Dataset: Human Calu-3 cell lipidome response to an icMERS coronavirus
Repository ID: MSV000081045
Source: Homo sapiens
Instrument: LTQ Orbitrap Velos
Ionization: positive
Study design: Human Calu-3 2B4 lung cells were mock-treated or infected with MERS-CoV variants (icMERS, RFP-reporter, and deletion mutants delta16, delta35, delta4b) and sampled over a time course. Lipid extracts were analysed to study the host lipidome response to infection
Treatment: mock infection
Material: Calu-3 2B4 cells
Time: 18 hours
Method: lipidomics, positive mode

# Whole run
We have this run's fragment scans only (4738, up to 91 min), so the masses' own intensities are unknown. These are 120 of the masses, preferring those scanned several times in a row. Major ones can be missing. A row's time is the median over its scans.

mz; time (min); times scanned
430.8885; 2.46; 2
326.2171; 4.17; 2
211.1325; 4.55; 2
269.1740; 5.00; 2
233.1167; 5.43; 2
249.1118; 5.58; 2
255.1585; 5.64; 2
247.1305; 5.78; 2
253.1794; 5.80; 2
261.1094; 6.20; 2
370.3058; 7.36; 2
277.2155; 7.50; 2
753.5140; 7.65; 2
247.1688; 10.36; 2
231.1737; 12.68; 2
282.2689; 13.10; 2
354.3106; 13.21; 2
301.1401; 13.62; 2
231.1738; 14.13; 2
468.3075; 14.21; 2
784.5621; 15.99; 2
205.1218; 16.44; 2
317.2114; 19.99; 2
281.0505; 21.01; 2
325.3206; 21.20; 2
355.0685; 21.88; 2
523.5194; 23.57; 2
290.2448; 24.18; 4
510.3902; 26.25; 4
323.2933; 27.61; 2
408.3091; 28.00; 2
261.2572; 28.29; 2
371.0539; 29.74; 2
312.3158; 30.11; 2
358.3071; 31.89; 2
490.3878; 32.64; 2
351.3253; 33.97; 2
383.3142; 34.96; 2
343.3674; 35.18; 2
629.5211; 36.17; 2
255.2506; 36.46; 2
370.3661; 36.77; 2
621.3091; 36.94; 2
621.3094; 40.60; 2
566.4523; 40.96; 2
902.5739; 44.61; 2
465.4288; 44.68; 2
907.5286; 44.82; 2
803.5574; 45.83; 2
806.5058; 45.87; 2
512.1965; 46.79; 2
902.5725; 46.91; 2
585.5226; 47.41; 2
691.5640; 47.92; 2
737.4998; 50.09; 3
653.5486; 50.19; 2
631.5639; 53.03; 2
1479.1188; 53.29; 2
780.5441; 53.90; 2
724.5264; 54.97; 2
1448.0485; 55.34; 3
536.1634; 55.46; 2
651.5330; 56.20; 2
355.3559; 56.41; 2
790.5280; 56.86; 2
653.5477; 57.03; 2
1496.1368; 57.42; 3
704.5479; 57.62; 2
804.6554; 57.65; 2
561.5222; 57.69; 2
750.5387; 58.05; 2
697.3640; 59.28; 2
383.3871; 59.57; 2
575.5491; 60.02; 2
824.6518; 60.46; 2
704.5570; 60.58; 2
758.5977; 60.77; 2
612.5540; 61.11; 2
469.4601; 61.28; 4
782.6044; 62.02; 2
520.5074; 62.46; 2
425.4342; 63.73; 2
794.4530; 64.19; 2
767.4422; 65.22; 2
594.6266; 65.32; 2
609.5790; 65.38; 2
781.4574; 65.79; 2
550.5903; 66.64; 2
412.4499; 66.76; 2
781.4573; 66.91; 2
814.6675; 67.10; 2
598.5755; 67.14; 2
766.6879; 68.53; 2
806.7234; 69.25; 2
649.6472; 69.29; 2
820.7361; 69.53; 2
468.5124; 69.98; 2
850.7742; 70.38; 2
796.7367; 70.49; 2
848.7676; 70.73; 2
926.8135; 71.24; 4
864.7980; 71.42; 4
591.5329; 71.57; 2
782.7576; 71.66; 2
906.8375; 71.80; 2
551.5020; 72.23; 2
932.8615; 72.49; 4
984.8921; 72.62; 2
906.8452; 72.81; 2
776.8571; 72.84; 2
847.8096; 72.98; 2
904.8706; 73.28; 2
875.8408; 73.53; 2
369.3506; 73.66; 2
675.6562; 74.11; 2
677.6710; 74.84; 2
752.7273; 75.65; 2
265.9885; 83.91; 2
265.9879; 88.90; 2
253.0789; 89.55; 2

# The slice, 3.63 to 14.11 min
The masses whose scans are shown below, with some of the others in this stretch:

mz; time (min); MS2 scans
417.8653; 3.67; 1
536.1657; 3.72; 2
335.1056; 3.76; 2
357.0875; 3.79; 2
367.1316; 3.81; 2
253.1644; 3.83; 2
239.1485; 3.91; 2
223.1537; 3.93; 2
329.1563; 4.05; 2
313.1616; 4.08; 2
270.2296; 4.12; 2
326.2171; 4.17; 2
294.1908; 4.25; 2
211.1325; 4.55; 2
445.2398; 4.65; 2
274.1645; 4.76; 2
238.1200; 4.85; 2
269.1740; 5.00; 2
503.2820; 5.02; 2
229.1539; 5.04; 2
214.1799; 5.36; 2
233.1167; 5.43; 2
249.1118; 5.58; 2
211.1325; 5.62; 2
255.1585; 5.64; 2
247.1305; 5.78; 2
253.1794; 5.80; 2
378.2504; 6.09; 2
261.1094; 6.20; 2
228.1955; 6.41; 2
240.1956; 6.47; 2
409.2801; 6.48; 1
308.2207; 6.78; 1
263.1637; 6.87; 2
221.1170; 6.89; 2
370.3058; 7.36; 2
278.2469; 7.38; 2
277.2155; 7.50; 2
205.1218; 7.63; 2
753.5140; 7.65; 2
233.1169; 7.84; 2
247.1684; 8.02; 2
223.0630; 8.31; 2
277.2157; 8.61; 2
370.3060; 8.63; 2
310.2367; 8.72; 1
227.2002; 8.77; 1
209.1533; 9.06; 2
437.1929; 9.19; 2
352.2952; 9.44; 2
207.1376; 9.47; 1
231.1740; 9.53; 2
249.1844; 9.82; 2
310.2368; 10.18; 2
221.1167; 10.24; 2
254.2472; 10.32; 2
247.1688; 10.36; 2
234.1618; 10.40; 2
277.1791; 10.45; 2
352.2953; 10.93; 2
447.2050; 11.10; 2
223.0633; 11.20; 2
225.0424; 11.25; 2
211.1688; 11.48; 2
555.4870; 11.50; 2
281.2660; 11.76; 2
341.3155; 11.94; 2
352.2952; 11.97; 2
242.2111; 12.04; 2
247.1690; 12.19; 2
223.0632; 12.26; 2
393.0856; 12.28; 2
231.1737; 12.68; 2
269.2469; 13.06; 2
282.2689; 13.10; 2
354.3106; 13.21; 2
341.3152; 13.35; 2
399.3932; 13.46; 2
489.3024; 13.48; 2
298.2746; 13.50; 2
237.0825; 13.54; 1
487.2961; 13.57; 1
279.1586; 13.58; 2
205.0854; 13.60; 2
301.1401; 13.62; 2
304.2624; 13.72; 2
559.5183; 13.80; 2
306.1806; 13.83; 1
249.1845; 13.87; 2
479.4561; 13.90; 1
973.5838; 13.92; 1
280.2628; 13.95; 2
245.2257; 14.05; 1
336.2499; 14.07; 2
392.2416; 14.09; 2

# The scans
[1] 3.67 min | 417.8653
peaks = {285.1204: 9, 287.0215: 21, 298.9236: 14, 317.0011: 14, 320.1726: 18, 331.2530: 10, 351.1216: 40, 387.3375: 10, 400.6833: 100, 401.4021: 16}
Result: Likely inorganic or metal-containing ion. A better scan would help confirm this. Confidence 0.78.

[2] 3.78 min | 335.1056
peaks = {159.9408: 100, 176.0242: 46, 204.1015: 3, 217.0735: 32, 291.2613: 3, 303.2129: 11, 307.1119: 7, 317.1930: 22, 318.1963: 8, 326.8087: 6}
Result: The ion is C16H19N2O4S+. A better scan would help confirm this. Some main peaks are unassigned, so the spectrum may be mixed.

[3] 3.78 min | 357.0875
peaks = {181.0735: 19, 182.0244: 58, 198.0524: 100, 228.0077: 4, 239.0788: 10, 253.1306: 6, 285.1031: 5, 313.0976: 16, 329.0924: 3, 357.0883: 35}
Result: [M+Na]+ of C16H18N2O4S; probably Penicillin G, CC1(C)SC2C(NC(=O)Cc3ccccc3)C(=O)N2C1C(=O)O or a near isomer. Confidence 0.89. Likely class: Peptidomimetics.
Peak assignments: 181.0735 C10H10N2Na+ | 198.0524 C10H9NNaO2+ | 228.0077 C10H7NNaO2S+ | 239.0788 C12H12N2NaO2+ | 253.1306 C14H18N2NaO+ | 285.1031 C14H18N2NaOS+ (loss of C2O3) | 313.0976 C15H18N2NaO2S+ (loss of CO2) | 357.0883 C16H18N2NaO4S+ (precursor)

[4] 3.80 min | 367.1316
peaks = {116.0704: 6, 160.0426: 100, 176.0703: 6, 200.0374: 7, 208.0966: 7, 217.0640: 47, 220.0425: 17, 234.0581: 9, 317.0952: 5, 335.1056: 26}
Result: [M+H]+ of C17H22N2O5S, probably COC(=O)C(NC(=O)Cc1ccccc1)C1NC(C(=O)O)C(C)(C)S1. Confidence 0.72.
Chance of each structure for C17H22N2O5S [M+H]+: COC(=O)C(NC(=O)Cc1ccccc1)C1NC(C(=O)O)C(C)(C)S1 72% | not listed 28%
Peak assignments: 116.0704 C5H10NO2+ | 160.0426 C6H10NO2S+ (*C1NC(C(=O)O)C(C)(C)S1) | 176.0703 C10H10NO2+ | 200.0374 C8H10NO3S+ | 208.0966 C11H14NO3+ (*C(NC(=O)Cc1ccccc1)C(=O)OC) | 220.0425 C11H10NO2S+ | 234.0581 C12H12NO2S+ | 317.0952 C16H17N2O3S+ | 335.1056 C16H19N2O4S+ (loss of CH4O)

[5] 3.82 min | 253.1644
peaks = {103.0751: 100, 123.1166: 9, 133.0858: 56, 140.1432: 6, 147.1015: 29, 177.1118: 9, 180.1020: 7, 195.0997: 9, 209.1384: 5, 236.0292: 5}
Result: Tentatively 2,5,8,11,14-Pentaoxahexadecan-16-ol, COCCOCCOCCOCCOCCO (C11H24O6, [M+H]+). Confidence 0.61.
Chance of each structure for C11H24O6 [M+H]+: 2,5,8,11,14-Pentaoxahexadecan-16-ol, COCCOCCOCCOCCOCCO 61% | not listed 39%
Peak assignments: 103.0751 C5H11O2+ | 123.1166 C9H15+ | 133.0858 C6H13O3+ | 147.1015 C7H15O3+ | 177.1118 C8H17O4+ (loss of C3H8O2) | 209.1384 C9H21O5+ (loss of C2H4O)

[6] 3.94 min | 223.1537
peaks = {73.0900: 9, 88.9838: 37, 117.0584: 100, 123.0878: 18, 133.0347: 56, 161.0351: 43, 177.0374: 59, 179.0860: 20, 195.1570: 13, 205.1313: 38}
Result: The ion is C10H23O5+. A better scan would help confirm this. Some main peaks are unassigned, so the spectrum may be mixed.

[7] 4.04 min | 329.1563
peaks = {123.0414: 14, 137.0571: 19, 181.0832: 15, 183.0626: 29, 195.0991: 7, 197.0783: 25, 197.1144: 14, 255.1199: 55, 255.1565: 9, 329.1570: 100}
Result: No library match. Tentative formulas, best first: C14H26NaO7+ 0.17. Precursor loses C2H2O3 to 255.1565, C5H8O4 to 197.1144.

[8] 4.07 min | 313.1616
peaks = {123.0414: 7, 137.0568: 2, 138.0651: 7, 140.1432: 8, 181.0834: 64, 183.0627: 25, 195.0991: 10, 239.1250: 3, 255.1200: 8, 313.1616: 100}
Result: Likely formula C14H26O6 ([M+Na]+, ion C14H26NaO6+). Confidence 0.87.
Peak assignments: 123.0414 C5H8NaO2+ | 181.0834 C8H14NaO3+ | 183.0627 C7H12NaO4+ | 195.0991 C9H16NaO3+ | 239.1250 C11H20NaO4+ (loss of C3H6O2) | 255.1200 C11H20NaO5+ (loss of C3H6O) | 313.1616 C14H26NaO6+ (precursor)

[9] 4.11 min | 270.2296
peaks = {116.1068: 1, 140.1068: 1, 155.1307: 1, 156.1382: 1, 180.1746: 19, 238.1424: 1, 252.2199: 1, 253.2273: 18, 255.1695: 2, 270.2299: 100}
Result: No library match. No formula scored well.

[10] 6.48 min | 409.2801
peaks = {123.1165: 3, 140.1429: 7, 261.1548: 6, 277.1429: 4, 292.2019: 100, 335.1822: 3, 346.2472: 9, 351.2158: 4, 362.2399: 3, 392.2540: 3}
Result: Best ion formula, uncertain: C21H37N4O4+. Confidence 0.69.
Chance of each structure for C21H36N4O4 [M+H]+: CCCCCCCCCC(=O)NC(Cc1cnc[nH]1)C(=O)NC(C(=O)O)C(C)C (in silico) 13% | not listed 87%
Peak assignments: 140.1429 C9H18N+ | 261.1548 C10H21N4O4+ | 292.2019 C16H26N3O2+ | 346.2472 C20H32N3O2+ (loss of CH5NO2)

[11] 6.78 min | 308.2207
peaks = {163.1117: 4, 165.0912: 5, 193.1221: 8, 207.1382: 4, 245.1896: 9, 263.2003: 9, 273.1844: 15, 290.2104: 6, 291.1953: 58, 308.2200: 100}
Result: The ion is C18H30NO3+. Confidence 0.96.
Peak assignments: 163.1117 C11H15O+ | 165.0912 C10H13O2+ | 193.1221 C12H17O2+ | 207.1382 C13H19O2+ | 245.1896 C17H25O+ (loss of CH5NO2) | 263.2003 C17H27O2+ (loss of CH3NO) | 273.1844 C18H25O2+ (loss of H2O + NH3) | 290.2104 C18H28NO2+ (loss of H2O) | 291.1953 C18H27O3+ (loss of NH3) | 308.2200 C18H30NO3+ (precursor)

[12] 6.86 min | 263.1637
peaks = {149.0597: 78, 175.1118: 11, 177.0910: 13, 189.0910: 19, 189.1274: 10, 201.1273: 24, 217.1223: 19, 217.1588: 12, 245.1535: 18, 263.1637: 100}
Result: The ion is C16H23O3+. Confidence 1.00.
Peak assignments: 149.0597 C9H9O2+ | 175.1118 C12H15O+ (loss of C4H8O2) | 177.0910 C11H13O2+ (loss of C5H10O) | 189.0910 C12H13O2+ (loss of C4H10O) | 189.1274 C13H17O+ (loss of C3H6O2) | 201.1273 C14H17O+ (loss of C2H6O2) | 217.1223 C14H17O2+ (loss of C2H6O) | 217.1588 C15H21O+ (loss of CH2O2) | 245.1535 C16H21O2+ (loss of H2O) | 263.1637 C16H23O3+ (precursor)

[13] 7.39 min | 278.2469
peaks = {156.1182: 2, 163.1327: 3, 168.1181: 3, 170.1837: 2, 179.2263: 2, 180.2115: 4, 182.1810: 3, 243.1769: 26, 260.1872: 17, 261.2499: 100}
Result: The ion is C18H32NO+. Another ion of the same compound would help confirm this. Some main peaks are unassigned, so the spectrum may be mixed.

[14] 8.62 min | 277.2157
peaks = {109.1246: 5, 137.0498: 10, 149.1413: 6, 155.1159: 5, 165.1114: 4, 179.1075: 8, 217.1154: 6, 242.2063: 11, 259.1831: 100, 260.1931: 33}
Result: The ion is C18H29O2+. A better scan would help confirm this. Some main peaks are unassigned, so the spectrum may be mixed.

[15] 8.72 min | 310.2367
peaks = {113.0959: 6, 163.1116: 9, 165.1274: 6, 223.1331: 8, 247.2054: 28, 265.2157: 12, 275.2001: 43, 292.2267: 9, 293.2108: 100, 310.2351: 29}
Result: The ion is C18H32NO3+. Confidence 1.00.
Peak assignments: 113.0959 C7H13O+ | 163.1116 C11H15O+ | 165.1274 C11H17O+ | 223.1331 C13H19O3+ (loss of C5H13N) | 247.2054 C17H27O+ (loss of CH5NO2) | 265.2157 C17H29O2+ (loss of CH3NO) | 275.2001 C18H27O2+ (loss of H2O + NH3) | 292.2267 C18H30NO2+ (loss of H2O) | 293.2108 C18H29O3+ (loss of NH3) | 310.2351 C18H32NO3+ (precursor)

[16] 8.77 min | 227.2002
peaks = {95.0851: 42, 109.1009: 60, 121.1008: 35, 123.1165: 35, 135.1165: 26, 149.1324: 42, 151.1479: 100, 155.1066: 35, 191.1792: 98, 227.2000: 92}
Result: The ion is C14H27O2+. Confidence 1.00.
Peak assignments: 95.0851 C7H11+ | 109.1009 C8H13+ | 121.1008 C9H13+ | 123.1165 C9H15+ | 149.1324 C11H17+ | 151.1479 C11H19+ (loss of C3H8O2) | 155.1066 C9H15O2+ (loss of C5H12) | 191.1792 C14H23+ (loss of 2 H2O) | 227.2000 C14H27O2+ (precursor)

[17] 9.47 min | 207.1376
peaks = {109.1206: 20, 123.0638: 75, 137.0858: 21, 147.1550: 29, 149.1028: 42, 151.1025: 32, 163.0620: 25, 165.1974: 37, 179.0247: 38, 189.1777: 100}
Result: The ion is C13H19O2+. A better scan would help confirm this. Some main peaks are unassigned, so the spectrum may be mixed.

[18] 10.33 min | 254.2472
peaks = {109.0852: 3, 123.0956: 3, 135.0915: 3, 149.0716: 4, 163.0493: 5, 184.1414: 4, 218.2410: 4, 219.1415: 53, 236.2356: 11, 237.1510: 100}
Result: Best ion formula, uncertain: C16H32NO+. A better scan would help confirm this. Some main peaks are unassigned, so the spectrum may be mixed.

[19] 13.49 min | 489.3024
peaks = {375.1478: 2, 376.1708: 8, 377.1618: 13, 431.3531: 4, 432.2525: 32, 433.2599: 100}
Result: Best ion formula, uncertain: C29H44O4P+. The selected precursor is its M+2 isotope peak.

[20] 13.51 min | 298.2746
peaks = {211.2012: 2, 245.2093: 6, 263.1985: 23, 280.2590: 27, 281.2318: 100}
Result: Best ion formula, uncertain: C18H36NO2+. Some main peaks are unassigned, so the spectrum may be mixed.

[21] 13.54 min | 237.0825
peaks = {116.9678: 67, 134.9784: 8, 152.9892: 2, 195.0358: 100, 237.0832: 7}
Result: Likely inorganic or metal-containing ion. Confidence 0.93.

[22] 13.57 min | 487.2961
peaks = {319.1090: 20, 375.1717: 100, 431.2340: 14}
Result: Tentatively CC(C)(C)c1cc2c(c(C(C)(C)C)c1)OP(=O)(O)Oc1c(cc(C(C)(C)C)cc1C(C)(C)C)C2 (C29H43O4P, [M+H]+). Confidence 0.54.
Chance of each structure for C29H43O4P [M+H]+: CC(C)(C)c1cc2c(c(C(C)(C)C)c1)OP(=O)(O)Oc1c(cc(C(C)(C)C)cc1C(C)(C)C)C2 54% | CC(C)(C)c1ccc2c(C(C)(C)C)c1Cc1c(C(C)(C)C)ccc(c1C(C)(C)C)OP(=O)(O)O2 4% | COP1(=O)Oc2c(cc(C(C)(C)C)cc2C(C)(C)C)-c2cc(C(C)(C)C)cc(C(C)(C)C)c2O1 4% | CC(C)(C)c1cc2c(c(C(C)(C)C)c1)Cc1c(cc(C(C)(C)C)cc1C(C)(C)C)OP(=O)(O)O2 4% | not listed 34%
Peak assignments: 319.1090 C17H20O4P+ | 375.1717 C21H28O4P+ | 431.2340 C25H36O4P+ (loss of C4H8)

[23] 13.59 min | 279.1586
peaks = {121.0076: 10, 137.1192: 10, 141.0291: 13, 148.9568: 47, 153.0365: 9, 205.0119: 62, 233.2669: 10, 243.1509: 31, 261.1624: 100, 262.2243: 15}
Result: The ion is C16H23O4+. A better scan would help confirm this. Some main peaks are unassigned, so the spectrum may be mixed.

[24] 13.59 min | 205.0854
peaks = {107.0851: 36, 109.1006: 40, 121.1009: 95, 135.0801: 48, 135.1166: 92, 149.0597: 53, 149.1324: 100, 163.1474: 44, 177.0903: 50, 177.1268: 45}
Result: Best ion formula, uncertain: C12H13O3+.

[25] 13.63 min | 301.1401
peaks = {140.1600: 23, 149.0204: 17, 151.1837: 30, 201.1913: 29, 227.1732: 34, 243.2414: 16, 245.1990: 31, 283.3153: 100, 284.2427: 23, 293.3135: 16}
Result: Best ion formula, uncertain: C16H22NaO4+. Some main peaks are unassigned, so the spectrum may be mixed.

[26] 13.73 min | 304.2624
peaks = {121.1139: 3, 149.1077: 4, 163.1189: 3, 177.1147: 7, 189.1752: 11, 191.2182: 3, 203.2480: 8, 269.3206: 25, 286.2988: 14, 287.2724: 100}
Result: The ion is C20H34NO+. A better scan would help confirm this. Some main peaks are unassigned, so the spectrum may be mixed.

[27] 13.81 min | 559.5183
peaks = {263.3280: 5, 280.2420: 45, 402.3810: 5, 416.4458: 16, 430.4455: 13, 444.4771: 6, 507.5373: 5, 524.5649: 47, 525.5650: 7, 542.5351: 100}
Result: Best ion formula, uncertain: C36H67N2O2+. A better scan would help confirm this. Some main peaks are unassigned, so the spectrum may be mixed.

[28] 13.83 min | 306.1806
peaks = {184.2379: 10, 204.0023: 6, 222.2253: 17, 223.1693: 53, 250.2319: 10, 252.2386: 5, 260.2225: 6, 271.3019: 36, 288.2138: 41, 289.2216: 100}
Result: Best ion formula, uncertain: C16H24N3O3+. A better scan would help confirm this. Some main peaks are unassigned, so the spectrum may be mixed.

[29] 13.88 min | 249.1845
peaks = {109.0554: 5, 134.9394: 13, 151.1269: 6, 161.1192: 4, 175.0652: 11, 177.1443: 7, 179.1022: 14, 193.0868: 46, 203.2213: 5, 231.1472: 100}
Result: The ion is C16H25O2+. A better scan would help confirm this. Some main peaks are unassigned, so the spectrum may be mixed.

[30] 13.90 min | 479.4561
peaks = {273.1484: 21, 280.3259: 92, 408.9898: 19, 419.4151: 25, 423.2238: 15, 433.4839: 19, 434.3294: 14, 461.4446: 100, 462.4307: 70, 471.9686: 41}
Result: Best ion formula, uncertain: C30H59N2O2+. Some main peaks are unassigned, so the spectrum may be mixed.

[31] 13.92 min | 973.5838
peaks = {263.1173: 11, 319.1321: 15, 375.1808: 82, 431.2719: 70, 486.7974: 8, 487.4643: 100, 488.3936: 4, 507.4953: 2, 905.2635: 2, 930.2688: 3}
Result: Best ion formula, uncertain: C58H87O8P2+. A better scan would help confirm this. Confidence 0.76.
Peak assignments: 263.1173 C8H25O5P2+ | 319.1321 C21H19O3+

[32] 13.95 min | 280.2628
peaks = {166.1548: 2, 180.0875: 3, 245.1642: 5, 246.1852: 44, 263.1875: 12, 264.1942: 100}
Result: The ion is C18H34NO+. A better scan would help confirm this. Some main peaks are unassigned, so the spectrum may be mixed.

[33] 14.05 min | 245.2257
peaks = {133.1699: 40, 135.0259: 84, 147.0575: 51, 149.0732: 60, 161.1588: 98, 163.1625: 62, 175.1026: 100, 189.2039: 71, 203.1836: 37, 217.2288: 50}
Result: The ion is C18H29+. A better scan would help confirm this. Some main peaks are unassigned, so the spectrum may be mixed.

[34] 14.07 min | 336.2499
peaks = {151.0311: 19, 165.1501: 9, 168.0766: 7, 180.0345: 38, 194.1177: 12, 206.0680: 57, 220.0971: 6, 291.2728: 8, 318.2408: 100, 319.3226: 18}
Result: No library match. No formula scored well. Precursor loses H2O to 318.2408.

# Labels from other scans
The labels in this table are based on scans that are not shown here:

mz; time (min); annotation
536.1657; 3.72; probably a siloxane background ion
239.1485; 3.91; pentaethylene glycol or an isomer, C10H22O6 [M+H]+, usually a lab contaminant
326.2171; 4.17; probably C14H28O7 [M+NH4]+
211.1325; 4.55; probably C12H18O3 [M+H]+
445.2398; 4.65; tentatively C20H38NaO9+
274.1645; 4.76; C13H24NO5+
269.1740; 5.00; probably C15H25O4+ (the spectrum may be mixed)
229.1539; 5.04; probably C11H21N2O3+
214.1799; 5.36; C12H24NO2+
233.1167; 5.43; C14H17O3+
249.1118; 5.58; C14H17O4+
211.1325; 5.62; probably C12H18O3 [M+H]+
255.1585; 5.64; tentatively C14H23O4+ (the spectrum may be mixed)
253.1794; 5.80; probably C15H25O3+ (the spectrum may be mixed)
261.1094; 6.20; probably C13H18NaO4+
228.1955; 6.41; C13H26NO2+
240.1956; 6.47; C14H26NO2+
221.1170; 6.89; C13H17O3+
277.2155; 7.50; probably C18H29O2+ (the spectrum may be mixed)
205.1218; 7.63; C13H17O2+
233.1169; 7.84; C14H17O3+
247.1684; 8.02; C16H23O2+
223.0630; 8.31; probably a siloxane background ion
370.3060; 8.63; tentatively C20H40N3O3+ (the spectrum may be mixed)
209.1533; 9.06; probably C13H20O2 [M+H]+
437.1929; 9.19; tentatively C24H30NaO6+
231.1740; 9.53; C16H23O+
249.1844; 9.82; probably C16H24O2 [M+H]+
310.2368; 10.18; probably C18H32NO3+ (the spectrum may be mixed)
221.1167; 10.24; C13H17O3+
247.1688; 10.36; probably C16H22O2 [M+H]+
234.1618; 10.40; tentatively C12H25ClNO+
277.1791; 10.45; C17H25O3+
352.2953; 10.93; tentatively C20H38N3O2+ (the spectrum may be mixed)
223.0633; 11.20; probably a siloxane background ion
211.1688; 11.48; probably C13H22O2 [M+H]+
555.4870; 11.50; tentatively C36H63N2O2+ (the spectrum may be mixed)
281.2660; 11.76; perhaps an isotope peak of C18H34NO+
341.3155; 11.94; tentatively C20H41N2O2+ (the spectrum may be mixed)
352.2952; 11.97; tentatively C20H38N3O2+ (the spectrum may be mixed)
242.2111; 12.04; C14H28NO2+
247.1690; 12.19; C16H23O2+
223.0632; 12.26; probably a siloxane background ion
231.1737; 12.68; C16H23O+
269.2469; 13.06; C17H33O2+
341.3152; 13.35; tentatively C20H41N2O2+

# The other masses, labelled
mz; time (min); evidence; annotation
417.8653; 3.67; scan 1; probably an inorganic or metal-containing ion
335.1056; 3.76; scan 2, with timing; probably [M+H]+ of the molecule that gives 357.0875 (likely Penicillin G or an isomer)
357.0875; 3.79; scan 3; likely Penicillin G or an isomer, C16H18N2O4S [M+Na]+
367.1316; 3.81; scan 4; likely COC(=O)C(NC(=O)Cc1ccccc1)C1NC(C(=O)O)C(C)(C)S1, C17H22N2O5S [M+H]+
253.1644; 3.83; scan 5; tentatively 2,5,8,11,14-Pentaoxahexadecan-16-ol, C11H24O6 [M+H]+, usually a lab contaminant
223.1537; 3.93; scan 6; probably C10H23O5+ (the spectrum may be mixed)
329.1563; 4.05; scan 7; not assigned
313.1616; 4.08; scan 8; probably C14H26O6 [M+Na]+
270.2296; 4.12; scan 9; not assigned
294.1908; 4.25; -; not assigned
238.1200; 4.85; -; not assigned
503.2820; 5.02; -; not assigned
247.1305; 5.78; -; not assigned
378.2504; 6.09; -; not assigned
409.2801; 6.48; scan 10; tentatively C21H37N4O4+
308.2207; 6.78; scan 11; C18H30NO3+
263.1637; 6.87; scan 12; C16H23O3+
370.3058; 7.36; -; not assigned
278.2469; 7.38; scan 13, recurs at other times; probably C18H32NO+ (the spectrum may be mixed) (perhaps background, or a peak's tail)
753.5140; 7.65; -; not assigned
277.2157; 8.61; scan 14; probably C18H29O2+ (the spectrum may be mixed)
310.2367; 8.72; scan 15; C18H32NO3+
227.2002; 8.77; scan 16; C14H27O2+
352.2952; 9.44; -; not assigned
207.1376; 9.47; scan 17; probably C13H19O2+ (the spectrum may be mixed)
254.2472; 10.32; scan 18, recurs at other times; tentatively C16H32NO+ (the spectrum may be mixed) (perhaps background, or a peak's tail)
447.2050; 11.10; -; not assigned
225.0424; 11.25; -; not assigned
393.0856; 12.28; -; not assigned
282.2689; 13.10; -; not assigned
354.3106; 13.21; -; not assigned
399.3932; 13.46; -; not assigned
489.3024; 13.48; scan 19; perhaps an isotope peak of C29H44O4P+
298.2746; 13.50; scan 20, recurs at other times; tentatively C18H36NO2+ (the spectrum may be mixed) (perhaps background, or a peak's tail)
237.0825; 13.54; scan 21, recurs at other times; probably an inorganic or metal-containing ion (perhaps background, or a peak's tail)
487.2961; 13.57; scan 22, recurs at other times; tentatively CC(C)(C)c1cc2c(c(C(C)(C)C)c1)OP(=O)(O)Oc1c(cc(C(C)(C)C)cc1C(C)(C)C)C2, C29H43O4P [M+H]+, usually a lab contaminant (perhaps background, or a peak's tail)
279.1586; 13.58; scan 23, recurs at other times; probably C16H23O4+ (the spectrum may be mixed) (perhaps background, or a peak's tail)
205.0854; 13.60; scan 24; tentatively C12H13O3+
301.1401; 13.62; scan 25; tentatively C16H22NaO4+ (the spectrum may be mixed)
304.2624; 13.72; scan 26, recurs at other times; probably C20H34NO+ (the spectrum may be mixed) (perhaps background, or a peak's tail)
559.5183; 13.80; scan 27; tentatively C36H67N2O2+ (the spectrum may be mixed)
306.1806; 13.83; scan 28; tentatively C16H24N3O3+ (the spectrum may be mixed)
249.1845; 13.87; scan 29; probably C16H25O2+ (the spectrum may be mixed)
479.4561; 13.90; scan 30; tentatively C30H59N2O2+ (the spectrum may be mixed)
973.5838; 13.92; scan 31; tentatively C58H87O8P2+
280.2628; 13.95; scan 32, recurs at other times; probably C18H34NO+ (the spectrum may be mixed) (perhaps background, or a peak's tail)
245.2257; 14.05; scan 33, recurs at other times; probably C18H29+ (the spectrum may be mixed) (perhaps background, or a peak's tail)
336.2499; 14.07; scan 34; not assigned
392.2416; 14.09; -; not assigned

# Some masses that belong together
- At 3.79 min, 2 masses probably come from one molecule, likely Penicillin G or an isomer (C16H18N2O4S): 357.0875 [M+Na]+ and 335.1056 [M+H]+.